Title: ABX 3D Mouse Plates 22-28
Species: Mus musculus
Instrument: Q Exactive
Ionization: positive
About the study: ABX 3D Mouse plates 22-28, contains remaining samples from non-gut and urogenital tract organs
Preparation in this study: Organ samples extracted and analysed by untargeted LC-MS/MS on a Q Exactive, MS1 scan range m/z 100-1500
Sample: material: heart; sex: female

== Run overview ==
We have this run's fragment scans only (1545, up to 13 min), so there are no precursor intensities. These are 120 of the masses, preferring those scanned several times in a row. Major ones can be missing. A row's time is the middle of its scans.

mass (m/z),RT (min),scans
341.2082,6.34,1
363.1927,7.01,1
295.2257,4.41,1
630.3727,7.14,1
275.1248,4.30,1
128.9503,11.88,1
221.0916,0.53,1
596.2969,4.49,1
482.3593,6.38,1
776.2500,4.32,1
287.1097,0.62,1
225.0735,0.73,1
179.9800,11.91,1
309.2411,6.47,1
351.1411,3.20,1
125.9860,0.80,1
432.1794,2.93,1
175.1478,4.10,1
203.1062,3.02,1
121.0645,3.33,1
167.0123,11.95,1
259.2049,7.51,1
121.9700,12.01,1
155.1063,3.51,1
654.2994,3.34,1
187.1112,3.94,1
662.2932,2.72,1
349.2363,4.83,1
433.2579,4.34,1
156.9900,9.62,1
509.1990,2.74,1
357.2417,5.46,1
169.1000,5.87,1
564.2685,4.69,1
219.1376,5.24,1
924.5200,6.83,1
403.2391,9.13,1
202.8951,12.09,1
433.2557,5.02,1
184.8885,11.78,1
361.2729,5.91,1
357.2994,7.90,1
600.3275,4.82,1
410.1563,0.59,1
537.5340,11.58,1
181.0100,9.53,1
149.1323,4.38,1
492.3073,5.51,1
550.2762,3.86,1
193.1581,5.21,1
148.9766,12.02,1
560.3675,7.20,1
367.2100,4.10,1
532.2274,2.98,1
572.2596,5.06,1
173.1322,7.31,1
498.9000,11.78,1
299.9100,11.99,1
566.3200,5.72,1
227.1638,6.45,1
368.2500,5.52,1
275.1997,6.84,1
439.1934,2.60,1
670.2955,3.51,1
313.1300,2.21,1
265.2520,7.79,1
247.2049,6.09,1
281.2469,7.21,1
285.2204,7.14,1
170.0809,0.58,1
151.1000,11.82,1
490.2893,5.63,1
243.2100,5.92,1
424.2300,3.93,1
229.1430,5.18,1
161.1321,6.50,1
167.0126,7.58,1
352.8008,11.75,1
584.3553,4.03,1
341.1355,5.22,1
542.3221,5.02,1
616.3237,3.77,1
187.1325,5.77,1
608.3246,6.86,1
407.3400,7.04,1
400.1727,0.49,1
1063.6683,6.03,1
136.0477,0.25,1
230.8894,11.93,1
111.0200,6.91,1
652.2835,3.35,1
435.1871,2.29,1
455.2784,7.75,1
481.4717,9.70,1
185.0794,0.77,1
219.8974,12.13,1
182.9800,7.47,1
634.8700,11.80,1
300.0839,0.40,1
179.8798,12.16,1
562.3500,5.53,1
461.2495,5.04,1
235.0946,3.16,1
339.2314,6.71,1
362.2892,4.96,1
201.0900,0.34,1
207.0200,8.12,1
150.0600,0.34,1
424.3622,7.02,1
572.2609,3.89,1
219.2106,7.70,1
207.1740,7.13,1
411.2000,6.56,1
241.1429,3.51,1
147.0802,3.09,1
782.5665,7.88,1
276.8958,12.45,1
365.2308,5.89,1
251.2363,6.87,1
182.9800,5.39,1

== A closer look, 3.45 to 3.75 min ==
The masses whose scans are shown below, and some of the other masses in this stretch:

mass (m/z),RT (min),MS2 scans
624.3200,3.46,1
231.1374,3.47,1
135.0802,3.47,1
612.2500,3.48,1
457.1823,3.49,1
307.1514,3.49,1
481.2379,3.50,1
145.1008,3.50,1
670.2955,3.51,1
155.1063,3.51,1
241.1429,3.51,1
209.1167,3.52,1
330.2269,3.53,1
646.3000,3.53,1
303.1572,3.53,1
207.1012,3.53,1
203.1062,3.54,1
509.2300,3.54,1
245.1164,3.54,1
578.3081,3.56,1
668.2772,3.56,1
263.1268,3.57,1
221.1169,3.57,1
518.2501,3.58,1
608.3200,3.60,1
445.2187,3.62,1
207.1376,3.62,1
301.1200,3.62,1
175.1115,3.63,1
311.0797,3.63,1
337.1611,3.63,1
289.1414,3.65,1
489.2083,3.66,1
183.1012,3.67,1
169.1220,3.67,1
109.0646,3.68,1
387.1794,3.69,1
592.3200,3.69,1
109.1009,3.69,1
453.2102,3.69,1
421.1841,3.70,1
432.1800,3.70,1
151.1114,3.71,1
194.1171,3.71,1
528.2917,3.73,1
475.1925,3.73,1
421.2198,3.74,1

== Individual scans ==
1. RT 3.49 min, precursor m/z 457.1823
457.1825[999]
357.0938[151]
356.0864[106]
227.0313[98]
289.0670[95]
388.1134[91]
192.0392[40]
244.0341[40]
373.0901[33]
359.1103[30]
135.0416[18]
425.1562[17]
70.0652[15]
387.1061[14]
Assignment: Ion C23H30NaO8+, likely [M+Na]+ of C23H30O8; structure open. Confidence 0.92.
Peak assignments:
135.0416: C6H8NaO2+
192.0392: C8H9NaO4+•
227.0313: C11H8NaO4+
244.0341: C11H9NaO5+•
289.0670: C13H14NaO6+ (C10H16O2 lost)
356.0864: C17H17NaO7+•
357.0938: C17H18NaO7+ (C6H12O lost)
359.1103: C17H20NaO7+ (C6H10O lost)
373.0901: C17H18NaO8+ (C6H12 lost)
388.1134: C18H21NaO8+•
425.1562: C22H26NaO7+ (CH4O lost)
457.1825: C23H30NaO8+ (precursor)

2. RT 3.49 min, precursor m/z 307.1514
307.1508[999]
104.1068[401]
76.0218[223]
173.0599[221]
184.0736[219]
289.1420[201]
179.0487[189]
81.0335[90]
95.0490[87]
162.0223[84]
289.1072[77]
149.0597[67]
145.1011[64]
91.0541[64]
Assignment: Mass differences fit H2O to 289.1420. Fragments with one fitting formula: 145.1011 C11H13+, 104.1068 C5H14NO+, 95.0490 C6H7O+, 91.0541 C7H7+, 81.0335 C5H5O+. Often a marker: 104.1068 (choline), 91.0541 (benzyl or tropylium); isomers are possible. Formula: undetermined. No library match.

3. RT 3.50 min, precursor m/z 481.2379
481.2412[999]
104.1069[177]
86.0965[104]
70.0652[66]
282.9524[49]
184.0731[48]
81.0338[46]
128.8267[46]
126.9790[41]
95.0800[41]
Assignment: Fragments with one fitting formula: 104.1069 C5H14NO+, 86.0965 C5H12N+, 81.0338 C5H5O+, 70.0652 C4H8N+. Often a marker: 104.1069 (choline), 70.0652 (proline immonium); isomers are possible. Candidate ion formulas, none certain: C20H37N2O11+, score 0.18. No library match.

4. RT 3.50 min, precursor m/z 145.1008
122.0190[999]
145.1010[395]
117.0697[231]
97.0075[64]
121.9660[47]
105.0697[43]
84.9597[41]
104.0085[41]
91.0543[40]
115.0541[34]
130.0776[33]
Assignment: The ion is C11H13+. Much of the strong signal is not assigned to this ion.

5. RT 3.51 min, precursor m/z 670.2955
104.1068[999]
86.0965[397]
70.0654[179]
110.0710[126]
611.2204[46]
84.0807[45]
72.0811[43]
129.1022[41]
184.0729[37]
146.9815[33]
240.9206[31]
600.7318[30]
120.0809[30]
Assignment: Fragments with one fitting formula: 110.0710 C5H8N3+, 104.1068 C5H14NO+, 86.0965 C5H12N+, 70.0654 C4H8N+. Often a marker: 104.1068 (choline), 70.0654 (proline immonium); isomers are possible. Candidate ion formulas, none certain: C34H44N3O11+, score 0.15. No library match.

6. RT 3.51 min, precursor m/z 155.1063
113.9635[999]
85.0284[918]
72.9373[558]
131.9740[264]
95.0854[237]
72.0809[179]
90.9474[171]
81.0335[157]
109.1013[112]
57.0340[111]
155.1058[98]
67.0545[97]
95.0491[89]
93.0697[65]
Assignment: Ion C9H15O2+, likely [M+H]+ of C9H14O2; structure open. Much of the strong signal is not assigned to this ion.

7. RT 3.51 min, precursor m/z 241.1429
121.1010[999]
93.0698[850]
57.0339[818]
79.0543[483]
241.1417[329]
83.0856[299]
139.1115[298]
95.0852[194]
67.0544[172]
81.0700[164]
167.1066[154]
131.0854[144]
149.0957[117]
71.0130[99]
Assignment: The ion is C13H21O4+. Confidence 0.99.
Peak assignments:
57.0339: C3H5O+ (C10H16O3 lost)
67.0544: C5H7+ (C8H14O4 lost)
71.0130: C3H3O2+ (C10H18O2 lost)
79.0543: C6H7+ (C7H14O4 lost)
81.0700: C6H9+ (C7H12O4 lost)
83.0856: C6H11+ (C7H10O4 lost)
93.0698: C7H9+ (C6H12O4 lost)
95.0852: C7H11+ (C6H10O4 lost)
121.1010: C9H13+ (C4H8O4 lost)
131.0854: C10H11+
139.1115: C9H15O+ (C4H6O3 lost)
149.0957: C10H13O+ (C3H8O3 lost)
167.1066: C10H15O2+ (C3H6O2 lost)
241.1417: C13H21O4+ (precursor)

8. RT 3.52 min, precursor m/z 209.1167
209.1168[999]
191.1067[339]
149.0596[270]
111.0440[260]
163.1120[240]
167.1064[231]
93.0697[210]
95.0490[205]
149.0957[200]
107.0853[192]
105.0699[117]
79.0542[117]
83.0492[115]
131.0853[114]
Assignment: The ion is C12H17O3+. Confidence 0.99.
Peak assignments:
79.0542: C6H7+ (C6H10O3 lost)
83.0492: C5H7O+ (C7H10O2 lost)
93.0697: C7H9+ (C5H8O3 lost)
95.0490: C6H7O+ (C6H10O2 lost)
105.0699: C8H9+ (C4H8O3 lost)
107.0853: C8H11+ (C4H6O3 lost)
111.0440: C6H7O2+ (C6H10O lost)
131.0853: C10H11+ (C2H6O3 lost)
149.0596: C9H9O2+ (C3H8O lost)
149.0957: C10H13O+ (C2H4O2 lost)
163.1120: C11H15O+ (CH2O2 lost)
167.1064: C10H15O2+ (C2H2O lost)
191.1067: C12H15O2+ (H2O lost)
209.1168: C12H17O3+ (precursor)

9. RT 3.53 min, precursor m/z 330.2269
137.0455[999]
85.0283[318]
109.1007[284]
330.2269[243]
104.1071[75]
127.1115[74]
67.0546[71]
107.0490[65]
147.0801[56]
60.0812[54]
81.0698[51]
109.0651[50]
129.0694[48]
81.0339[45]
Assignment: The ion is C17H32NO5+. This scan alone may not settle the call.

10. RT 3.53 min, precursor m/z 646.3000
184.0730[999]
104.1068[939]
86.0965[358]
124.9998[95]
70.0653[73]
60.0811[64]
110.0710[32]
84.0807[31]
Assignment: Fragments with one fitting formula: 104.1068 C5H14NO+, 86.0965 C5H12N+, 70.0653 C4H8N+, 60.0811 C3H10N+. Often a marker: 104.1068 (choline); isomers are possible. Formula: undetermined. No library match.

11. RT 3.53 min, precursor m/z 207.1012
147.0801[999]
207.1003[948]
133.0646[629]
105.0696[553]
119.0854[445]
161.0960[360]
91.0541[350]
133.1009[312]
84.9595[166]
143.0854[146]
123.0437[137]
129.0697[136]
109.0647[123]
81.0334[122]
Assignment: The ion is C12H15O3+. Confidence 1.00.
Peak assignments:
81.0334: C5H5O+ (C7H10O2 lost)
91.0541: C7H7+ (C5H8O3 lost)
105.0696: C8H9+ (C4H6O3 lost)
109.0647: C7H9O+ (C5H6O2 lost)
119.0854: C9H11+ (C3H4O3 lost)
123.0437: C7H7O2+ (C5H8O lost)
129.0697: C10H9+ (C2H6O3 lost)
133.0646: C9H9O+ (C3H6O2 lost)
133.1009: C10H13+ (C2H2O3 lost)
143.0854: C11H11+ (CH2O2 + H2O lost)
147.0801: C10H11O+ (C2H4O2 lost)
161.0960: C11H13O+ (CH2O2 lost)
207.1003: C12H15O3+ (precursor)

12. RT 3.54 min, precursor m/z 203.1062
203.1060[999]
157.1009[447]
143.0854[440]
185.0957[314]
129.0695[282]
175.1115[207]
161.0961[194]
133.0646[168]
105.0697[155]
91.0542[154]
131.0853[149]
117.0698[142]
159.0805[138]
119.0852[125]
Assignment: The ion is C13H15O2+. Confidence 1.00.
Peak assignments:
91.0542: C7H7+ (C6H8O2 lost)
105.0697: C8H9+ (C5H6O2 lost)
117.0698: C9H9+ (C4H6O2 lost)
119.0852: C9H11+ (C4H4O2 lost)
129.0695: C10H9+ (C3H6O2 lost)
131.0853: C10H11+ (C3H4O2 lost)
133.0646: C9H9O+ (C4H6O lost)
143.0854: C11H11+ (C2H4O2 lost)
157.1009: C12H13+ (CH2O2 lost)
159.0805: C11H11O+ (C2H4O lost)
161.0961: C11H13O+ (C2H2O lost)
175.1115: C12H15O+ (CO lost)
185.0957: C13H13O+ (H2O lost)
203.1060: C13H15O2+ (precursor)

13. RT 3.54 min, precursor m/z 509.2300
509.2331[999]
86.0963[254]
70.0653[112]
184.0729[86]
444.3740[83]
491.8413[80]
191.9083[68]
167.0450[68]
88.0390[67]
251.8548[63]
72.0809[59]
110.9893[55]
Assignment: Fragments with one fitting formula: 88.0390 C3H6NO2+, 86.0963 C5H12N+, 72.0809 C4H10N+, 70.0653 C4H8N+. Often a marker: 70.0653 (proline immonium); isomers are possible. Candidate ion formulas, none certain: C25H37N2O7S+, score 0.31. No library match.

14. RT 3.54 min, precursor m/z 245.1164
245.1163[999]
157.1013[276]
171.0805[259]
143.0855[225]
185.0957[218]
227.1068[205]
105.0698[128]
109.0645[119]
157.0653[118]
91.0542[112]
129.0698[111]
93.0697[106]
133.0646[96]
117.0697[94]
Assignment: The ion is C15H17O3+. Confidence 1.00.
Peak assignments:
91.0542: C7H7+ (C8H10O3 lost)
93.0697: C7H9+ (C8H8O3 lost)
105.0698: C8H9+ (C7H8O3 lost)
109.0645: C7H9O+ (C8H8O2 lost)
117.0697: C9H9+ (C6H8O3 lost)
129.0698: C10H9+ (C5H8O3 lost)
133.0646: C9H9O+ (C6H8O2 lost)
143.0855: C11H11+ (C4H6O3 lost)
157.0653: C11H9O+ (C4H8O2 lost)
157.1013: C12H13+ (C3H4O3 lost)
171.0805: C12H11O+ (C3H6O2 lost)
185.0957: C13H13O+ (C2H4O2 lost)
227.1068: C15H15O2+ (H2O lost)
245.1163: C15H17O3+ (precursor)

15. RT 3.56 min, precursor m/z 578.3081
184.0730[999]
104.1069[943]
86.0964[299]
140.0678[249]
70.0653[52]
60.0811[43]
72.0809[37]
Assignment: Fragments with one fitting formula: 104.1069 C5H14NO+, 86.0964 C5H12N+, 70.0653 C4H8N+. Often a marker: 104.1069 (choline); isomers are possible. Formula: undetermined. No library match.

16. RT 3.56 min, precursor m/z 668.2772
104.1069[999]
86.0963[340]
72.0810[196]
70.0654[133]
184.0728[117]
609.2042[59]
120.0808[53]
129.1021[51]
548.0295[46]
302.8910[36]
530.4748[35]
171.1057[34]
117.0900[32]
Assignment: Fragments with one fitting formula: 129.1021 C6H13N2O+, 120.0808 C8H10N+, 104.1069 C5H14NO+, 86.0963 C5H12N+, 72.0810 C4H10N+, 70.0654 C4H8N+. Often a marker: 104.1069 (choline); isomers are possible. Formula: undetermined. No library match.

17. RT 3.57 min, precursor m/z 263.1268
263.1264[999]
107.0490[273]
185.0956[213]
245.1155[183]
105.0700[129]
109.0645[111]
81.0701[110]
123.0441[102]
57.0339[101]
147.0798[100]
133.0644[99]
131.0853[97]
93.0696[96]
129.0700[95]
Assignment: The ion is C15H19O4+. Confidence 0.99.
Peak assignments:
57.0339: C3H5O+
81.0701: C6H9+ (C9H10O4 lost)
93.0696: C7H9+ (C8H10O4 lost)
105.0700: C8H9+ (C7H10O4 lost)
107.0490: C7H7O+ (C8H12O3 lost)
109.0645: C7H9O+ (C8H10O3 lost)
123.0441: C7H7O2+ (C8H12O2 lost)
129.0700: C10H9+ (C5H10O4 lost)
131.0853: C10H11+ (C5H8O4 lost)
133.0644: C9H9O+ (C6H10O3 lost)
147.0798: C10H11O+ (C5H8O3 lost)
185.0956: C13H13O+ (C2H6O3 lost)
263.1264: C15H19O4+ (precursor)

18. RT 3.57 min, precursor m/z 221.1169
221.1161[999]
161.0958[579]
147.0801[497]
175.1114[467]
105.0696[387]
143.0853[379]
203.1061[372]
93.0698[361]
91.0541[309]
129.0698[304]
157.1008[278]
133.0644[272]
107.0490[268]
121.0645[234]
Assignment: The ion is C13H17O3+. Confidence 1.00.
Peak assignments:
91.0541: C7H7+ (C6H10O3 lost)
93.0698: C7H9+ (C6H8O3 lost)
105.0696: C8H9+ (C5H8O3 lost)
107.0490: C7H7O+ (C6H10O2 lost)
121.0645: C8H9O+ (C5H8O2 lost)
129.0698: C10H9+ (C3H8O3 lost)
133.0644: C9H9O+ (C4H8O2 lost)
143.0853: C11H11+ (C2H6O3 lost)
147.0801: C10H11O+ (C3H6O2 lost)
157.1008: C12H13+ (CH2O2 + H2O lost)
161.0958: C11H13O+ (C2H4O2 lost)
175.1114: C12H15O+ (CH2O2 lost)
203.1061: C13H15O2+ (H2O lost)
221.1161: C13H17O3+ (precursor)

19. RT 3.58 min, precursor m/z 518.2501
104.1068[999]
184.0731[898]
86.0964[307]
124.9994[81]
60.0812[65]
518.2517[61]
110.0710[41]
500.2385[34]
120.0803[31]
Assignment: Best ion formula, uncertain: C24H41NO9P+. Confidence 0.69. Class: Glycerophospholipids.
Peak assignments:
60.0812: C3H10N+
86.0964: C5H12N+
104.1068: C5H14NO+
124.9994: C2H6O4P+
184.0731: C5H15NO4P+
518.2517: C24H41NO9P+ (precursor)

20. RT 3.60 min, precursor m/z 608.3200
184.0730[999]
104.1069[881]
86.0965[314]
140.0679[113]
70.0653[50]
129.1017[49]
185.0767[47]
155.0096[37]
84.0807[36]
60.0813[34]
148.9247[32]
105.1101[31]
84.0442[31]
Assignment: Fragments with one fitting formula: 104.1069 C5H14NO+, 86.0965 C5H12N+, 70.0653 C4H8N+. Often a marker: 104.1069 (choline); isomers are possible. Formula: undetermined. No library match.

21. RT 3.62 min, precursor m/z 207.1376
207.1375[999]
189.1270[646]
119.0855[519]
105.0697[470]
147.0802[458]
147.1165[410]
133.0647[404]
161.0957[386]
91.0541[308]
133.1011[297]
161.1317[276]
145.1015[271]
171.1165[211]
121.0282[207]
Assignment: The ion is C13H19O2+. Confidence 1.00.
Peak assignments:
91.0541: C7H7+ (C6H12O2 lost)
105.0697: C8H9+ (C5H10O2 lost)
119.0855: C9H11+ (C4H8O2 lost)
121.0282: C7H5O2+ (C6H14 lost)
133.0647: C9H9O+ (C4H10O lost)
133.1011: C10H13+ (C3H6O2 lost)
145.1015: C11H13+ (C2H6O2 lost)
147.0802: C10H11O+ (C3H8O lost)
147.1165: C11H15+ (C2H4O2 lost)
161.0957: C11H13O+ (C2H6O lost)
161.1317: C12H17+ (CH2O2 lost)
171.1165: C13H15+ (2 H2O lost)
189.1270: C13H17O+ (H2O lost)
207.1375: C13H19O2+ (precursor)

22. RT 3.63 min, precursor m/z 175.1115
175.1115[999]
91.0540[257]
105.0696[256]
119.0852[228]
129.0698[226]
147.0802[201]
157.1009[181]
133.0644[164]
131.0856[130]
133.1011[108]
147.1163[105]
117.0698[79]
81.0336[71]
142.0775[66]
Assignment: The ion is C12H15O+. Confidence 1.00.
Peak assignments:
81.0336: C5H5O+ (C7H10 lost)
91.0540: C7H7+ (C5H8O lost)
105.0696: C8H9+ (C4H6O lost)
117.0698: C9H9+ (C3H6O lost)
119.0852: C9H11+ (C3H4O lost)
129.0698: C10H9+ (C2H6O lost)
131.0856: C10H11+ (C2H4O lost)
133.0644: C9H9O+ (C3H6 lost)
133.1011: C10H13+ (C2H2O lost)
142.0775: C11H10+•
147.0802: C10H11O+ (C2H4 lost)
147.1163: C11H15+ (CO lost)
157.1009: C12H13+ (H2O lost)
175.1115: C12H15O+ (precursor)

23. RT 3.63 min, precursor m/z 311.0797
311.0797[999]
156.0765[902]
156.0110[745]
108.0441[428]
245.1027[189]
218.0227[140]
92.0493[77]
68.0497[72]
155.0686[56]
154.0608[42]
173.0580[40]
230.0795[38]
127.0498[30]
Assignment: Neutral formula C12H14N4O4S ([M+H]+); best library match Sulfadimethoxine, SMILES COc1cc(NS(=O)(=O)c2ccc(N)cc2)nc(OC)n1. The spectrum does not separate it from Sulfadoxine (COc1ncnc(NS(=O)(=O)c2ccc(N)cc2)c1OC).
Peak assignments:
92.0493: C6H6N+
108.0441: C6H6NO+
127.0498: C5H7N2O2+ (C7H8N2O2S lost)
154.0608: C6H8N3O2+ (C6H7NO2S lost)
156.0110: C6H6NO2S+ (C6H9N3O2 lost)
156.0765: C6H10N3O2+ (C6H5NO2S lost)
218.0227: C6H8N3O4S+ (C6H7N lost)
245.1027: C12H13N4O2+ (H2O2S lost)
311.0797: C12H15N4O4S+ (precursor)

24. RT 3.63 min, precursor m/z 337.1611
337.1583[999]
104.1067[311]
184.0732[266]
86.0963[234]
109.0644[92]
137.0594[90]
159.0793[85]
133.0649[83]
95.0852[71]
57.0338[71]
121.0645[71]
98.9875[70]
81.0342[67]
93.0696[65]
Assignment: Fragments with one fitting formula: 121.0645 C8H9O+, 109.0644 C7H9O+, 104.1067 C5H14NO+, 95.0852 C7H11+, 93.0696 C7H9+, 86.0963 C5H12N+, 57.0338 C3H5O+. Often a marker: 104.1067 (choline); isomers are possible. Formula: undetermined. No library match.

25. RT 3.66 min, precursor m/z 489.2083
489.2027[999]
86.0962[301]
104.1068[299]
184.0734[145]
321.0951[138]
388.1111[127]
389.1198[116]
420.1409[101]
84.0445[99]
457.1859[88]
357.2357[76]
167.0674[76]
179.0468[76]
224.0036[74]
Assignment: Fragments with one fitting formula: 104.1068 C5H14NO+, 86.0962 C5H12N+, 84.0445 C4H6NO+. Often a marker: 104.1068 (choline), 84.0445 (glutamate or glutamine fragment); isomers are possible. Formula: undetermined. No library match.

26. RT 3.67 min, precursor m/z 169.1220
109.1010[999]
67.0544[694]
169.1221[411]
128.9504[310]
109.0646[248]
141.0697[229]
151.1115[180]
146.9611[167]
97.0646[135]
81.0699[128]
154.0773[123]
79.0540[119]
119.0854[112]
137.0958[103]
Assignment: The ion is C10H17O2+. Confidence 0.99.
Peak assignments:
67.0544: C5H7+ (C5H10O2 lost)
79.0540: C6H7+ (C4H10O2 lost)
81.0699: C6H9+ (C4H8O2 lost)
97.0646: C6H9O+ (C4H8O lost)
109.0646: C7H9O+ (C3H8O lost)
109.1010: C8H13+ (C2H4O2 lost)
119.0854: C9H11+
137.0958: C9H13O+ (CH4O lost)
151.1115: C10H15O+ (H2O lost)
169.1221: C10H17O2+ (precursor)

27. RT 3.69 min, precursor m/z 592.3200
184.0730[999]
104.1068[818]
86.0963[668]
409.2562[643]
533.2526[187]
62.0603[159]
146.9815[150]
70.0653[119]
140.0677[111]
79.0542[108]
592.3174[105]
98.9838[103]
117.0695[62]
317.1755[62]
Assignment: Best ion formula, uncertain: C26H52NNaO10P+. Confidence 0.72.
Peak assignments:
62.0603: C2H8NO+
70.0653: C4H8N+
79.0542: C6H7+
86.0963: C5H12N+
104.1068: C5H14NO+
117.0695: C9H9+
140.0677: C5H11NNaO2+
146.9815: C2H5NaO4P+
409.2562: C21H38NaO6+ (C5H14NO4P lost)
592.3174: C26H52NNaO10P+ (precursor)

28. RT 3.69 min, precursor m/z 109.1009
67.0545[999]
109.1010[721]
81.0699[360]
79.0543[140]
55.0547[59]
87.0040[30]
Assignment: The ion is C8H13+. Confidence 1.00.
Peak assignments:
55.0547: C4H7+ (C4H6 lost)
67.0545: C5H7+ (C3H6 lost)
79.0543: C6H7+ (C2H6 lost)
81.0699: C6H9+ (C2H4 lost)
109.1010: C8H13+ (precursor)

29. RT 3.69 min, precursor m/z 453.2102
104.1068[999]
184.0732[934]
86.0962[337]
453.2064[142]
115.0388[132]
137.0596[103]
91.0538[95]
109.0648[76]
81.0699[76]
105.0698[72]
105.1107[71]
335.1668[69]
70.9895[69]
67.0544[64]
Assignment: Fragments with one fitting formula: 115.0388 C5H7O3+, 109.0648 C7H9O+, 105.0698 C8H9+, 104.1068 C5H14NO+, 91.0538 C7H7+, 86.0962 C5H12N+, 81.0699 C6H9+, 67.0544 C5H7+. Often a marker: 104.1068 (choline); isomers are possible. Formula: undetermined. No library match.

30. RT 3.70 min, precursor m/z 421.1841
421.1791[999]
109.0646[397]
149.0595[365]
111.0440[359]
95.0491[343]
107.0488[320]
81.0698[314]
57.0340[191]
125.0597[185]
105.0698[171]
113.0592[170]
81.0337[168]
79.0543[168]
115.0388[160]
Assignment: Candidate ion formulas, none certain: C22H29O8+, score 0.73. If right, neutral C22H28O8, [M+H]+. If C22H29O8+: peaks explained: 149.0595 C9H9O2+, 125.0597 C7H9O2+, 115.0388 C5H7O3+, 113.0592 C6H9O2+, 111.0440 C6H7O2+, 109.0646 C7H9O+, 107.0488 C7H7O+, 105.0698 C8H9+, 95.0491 C6H7O+, 81.0698 C6H9+, 81.0337 C5H5O+, 79.0543 C6H7+, 57.0340 C3H5O+. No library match. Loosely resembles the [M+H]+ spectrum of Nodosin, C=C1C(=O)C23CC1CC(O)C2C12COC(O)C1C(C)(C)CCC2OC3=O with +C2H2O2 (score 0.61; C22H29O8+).

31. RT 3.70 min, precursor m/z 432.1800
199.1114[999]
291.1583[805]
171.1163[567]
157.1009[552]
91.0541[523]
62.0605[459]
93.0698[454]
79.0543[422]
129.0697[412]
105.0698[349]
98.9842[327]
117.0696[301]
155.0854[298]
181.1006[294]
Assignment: Precursor ion composition C26H26NO5+; no structure assigned.
Peak assignments:
62.0605: C2H8NO+
79.0543: C6H7+
91.0541: C7H7+
93.0698: C7H9+
105.0698: C8H9+
117.0696: C9H9+
129.0697: C10H9+
155.0854: C12H11+
157.1009: C12H13+
171.1163: C13H15+
181.1006: C14H13+
199.1114: C14H15O+

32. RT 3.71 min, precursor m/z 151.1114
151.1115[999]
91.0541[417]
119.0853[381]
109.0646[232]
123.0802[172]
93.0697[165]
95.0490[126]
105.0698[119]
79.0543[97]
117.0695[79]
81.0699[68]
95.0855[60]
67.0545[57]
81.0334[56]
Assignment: The ion is C10H15O+. Confidence 1.00.
Peak assignments:
67.0545: C5H7+ (C5H8O lost)
79.0543: C6H7+ (C4H8O lost)
81.0334: C5H5O+ (C5H10 lost)
81.0699: C6H9+ (C4H6O lost)
91.0541: C7H7+ (C3H8O lost)
93.0697: C7H9+ (C3H6O lost)
95.0490: C6H7O+ (C4H8 lost)
95.0855: C7H11+ (C3H4O lost)
105.0698: C8H9+ (C2H6O lost)
109.0646: C7H9O+ (C3H6 lost)
117.0695: C9H9+
119.0853: C9H11+ (CH4O lost)
123.0802: C8H11O+ (C2H4 lost)
151.1115: C10H15O+ (precursor)

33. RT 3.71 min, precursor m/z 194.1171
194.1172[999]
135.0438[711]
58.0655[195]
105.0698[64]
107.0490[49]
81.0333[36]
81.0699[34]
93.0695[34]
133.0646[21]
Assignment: The ion is C11H16NO2+. Confidence 1.00.
Peak assignments:
58.0655: C3H8N+ (C8H8O2 lost)
81.0333: C5H5O+ (C6H11NO lost)
81.0699: C6H9+ (C5H7NO2 lost)
93.0695: C7H9+ (C4H7NO2 lost)
105.0698: C8H9+ (C3H7NO2 lost)
107.0490: C7H7O+ (C4H9NO lost)
135.0438: C8H7O2+ (C3H9N lost)
194.1172: C11H16NO2+ (precursor)

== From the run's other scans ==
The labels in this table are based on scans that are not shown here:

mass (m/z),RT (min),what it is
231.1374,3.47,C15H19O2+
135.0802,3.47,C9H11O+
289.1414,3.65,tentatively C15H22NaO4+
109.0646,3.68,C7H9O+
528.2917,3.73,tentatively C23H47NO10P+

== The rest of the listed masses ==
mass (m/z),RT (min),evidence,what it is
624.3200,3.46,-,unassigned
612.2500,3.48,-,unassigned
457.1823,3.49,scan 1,probably C23H30O8 [M+Na]+
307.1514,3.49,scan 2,unassigned
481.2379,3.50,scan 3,unassigned
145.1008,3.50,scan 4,probably C11H13+ (the spectrum may be mixed)
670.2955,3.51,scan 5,unassigned
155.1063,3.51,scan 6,probably C9H14O2 [M+H]+ (the spectrum may be mixed)
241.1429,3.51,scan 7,C13H21O4+
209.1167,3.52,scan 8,C12H17O3+
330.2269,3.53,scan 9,probably C17H32NO5+
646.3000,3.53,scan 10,unassigned
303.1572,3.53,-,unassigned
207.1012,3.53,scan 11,C12H15O3+
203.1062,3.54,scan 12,C13H15O2+
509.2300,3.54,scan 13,unassigned
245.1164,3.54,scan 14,C15H17O3+
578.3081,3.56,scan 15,unassigned
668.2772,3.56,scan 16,unassigned
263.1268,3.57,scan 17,C15H19O4+
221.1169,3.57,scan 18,C13H17O3+
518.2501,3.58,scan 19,tentatively C24H41NO9P+
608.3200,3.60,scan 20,unassigned
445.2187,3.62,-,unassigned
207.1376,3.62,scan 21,C13H19O2+
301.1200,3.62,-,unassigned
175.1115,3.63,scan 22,C12H15O+
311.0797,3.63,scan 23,"putatively Sulfadimethoxine or an isomer, C12H14N4O4S [M+H]+, often an added standard"
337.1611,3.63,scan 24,unassigned
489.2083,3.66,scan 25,unassigned
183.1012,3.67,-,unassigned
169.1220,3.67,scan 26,C10H17O2+
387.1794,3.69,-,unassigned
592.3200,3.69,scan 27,tentatively C26H52NNaO10P+
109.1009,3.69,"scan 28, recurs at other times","C8H13+ (perhaps background, or a peak's tail)"
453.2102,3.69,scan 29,unassigned
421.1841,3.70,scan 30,unassigned
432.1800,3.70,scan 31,C26H26NO5+
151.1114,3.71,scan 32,C10H15O+
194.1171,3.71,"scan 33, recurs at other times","C11H16NO2+ (perhaps background, or a peak's tail)"
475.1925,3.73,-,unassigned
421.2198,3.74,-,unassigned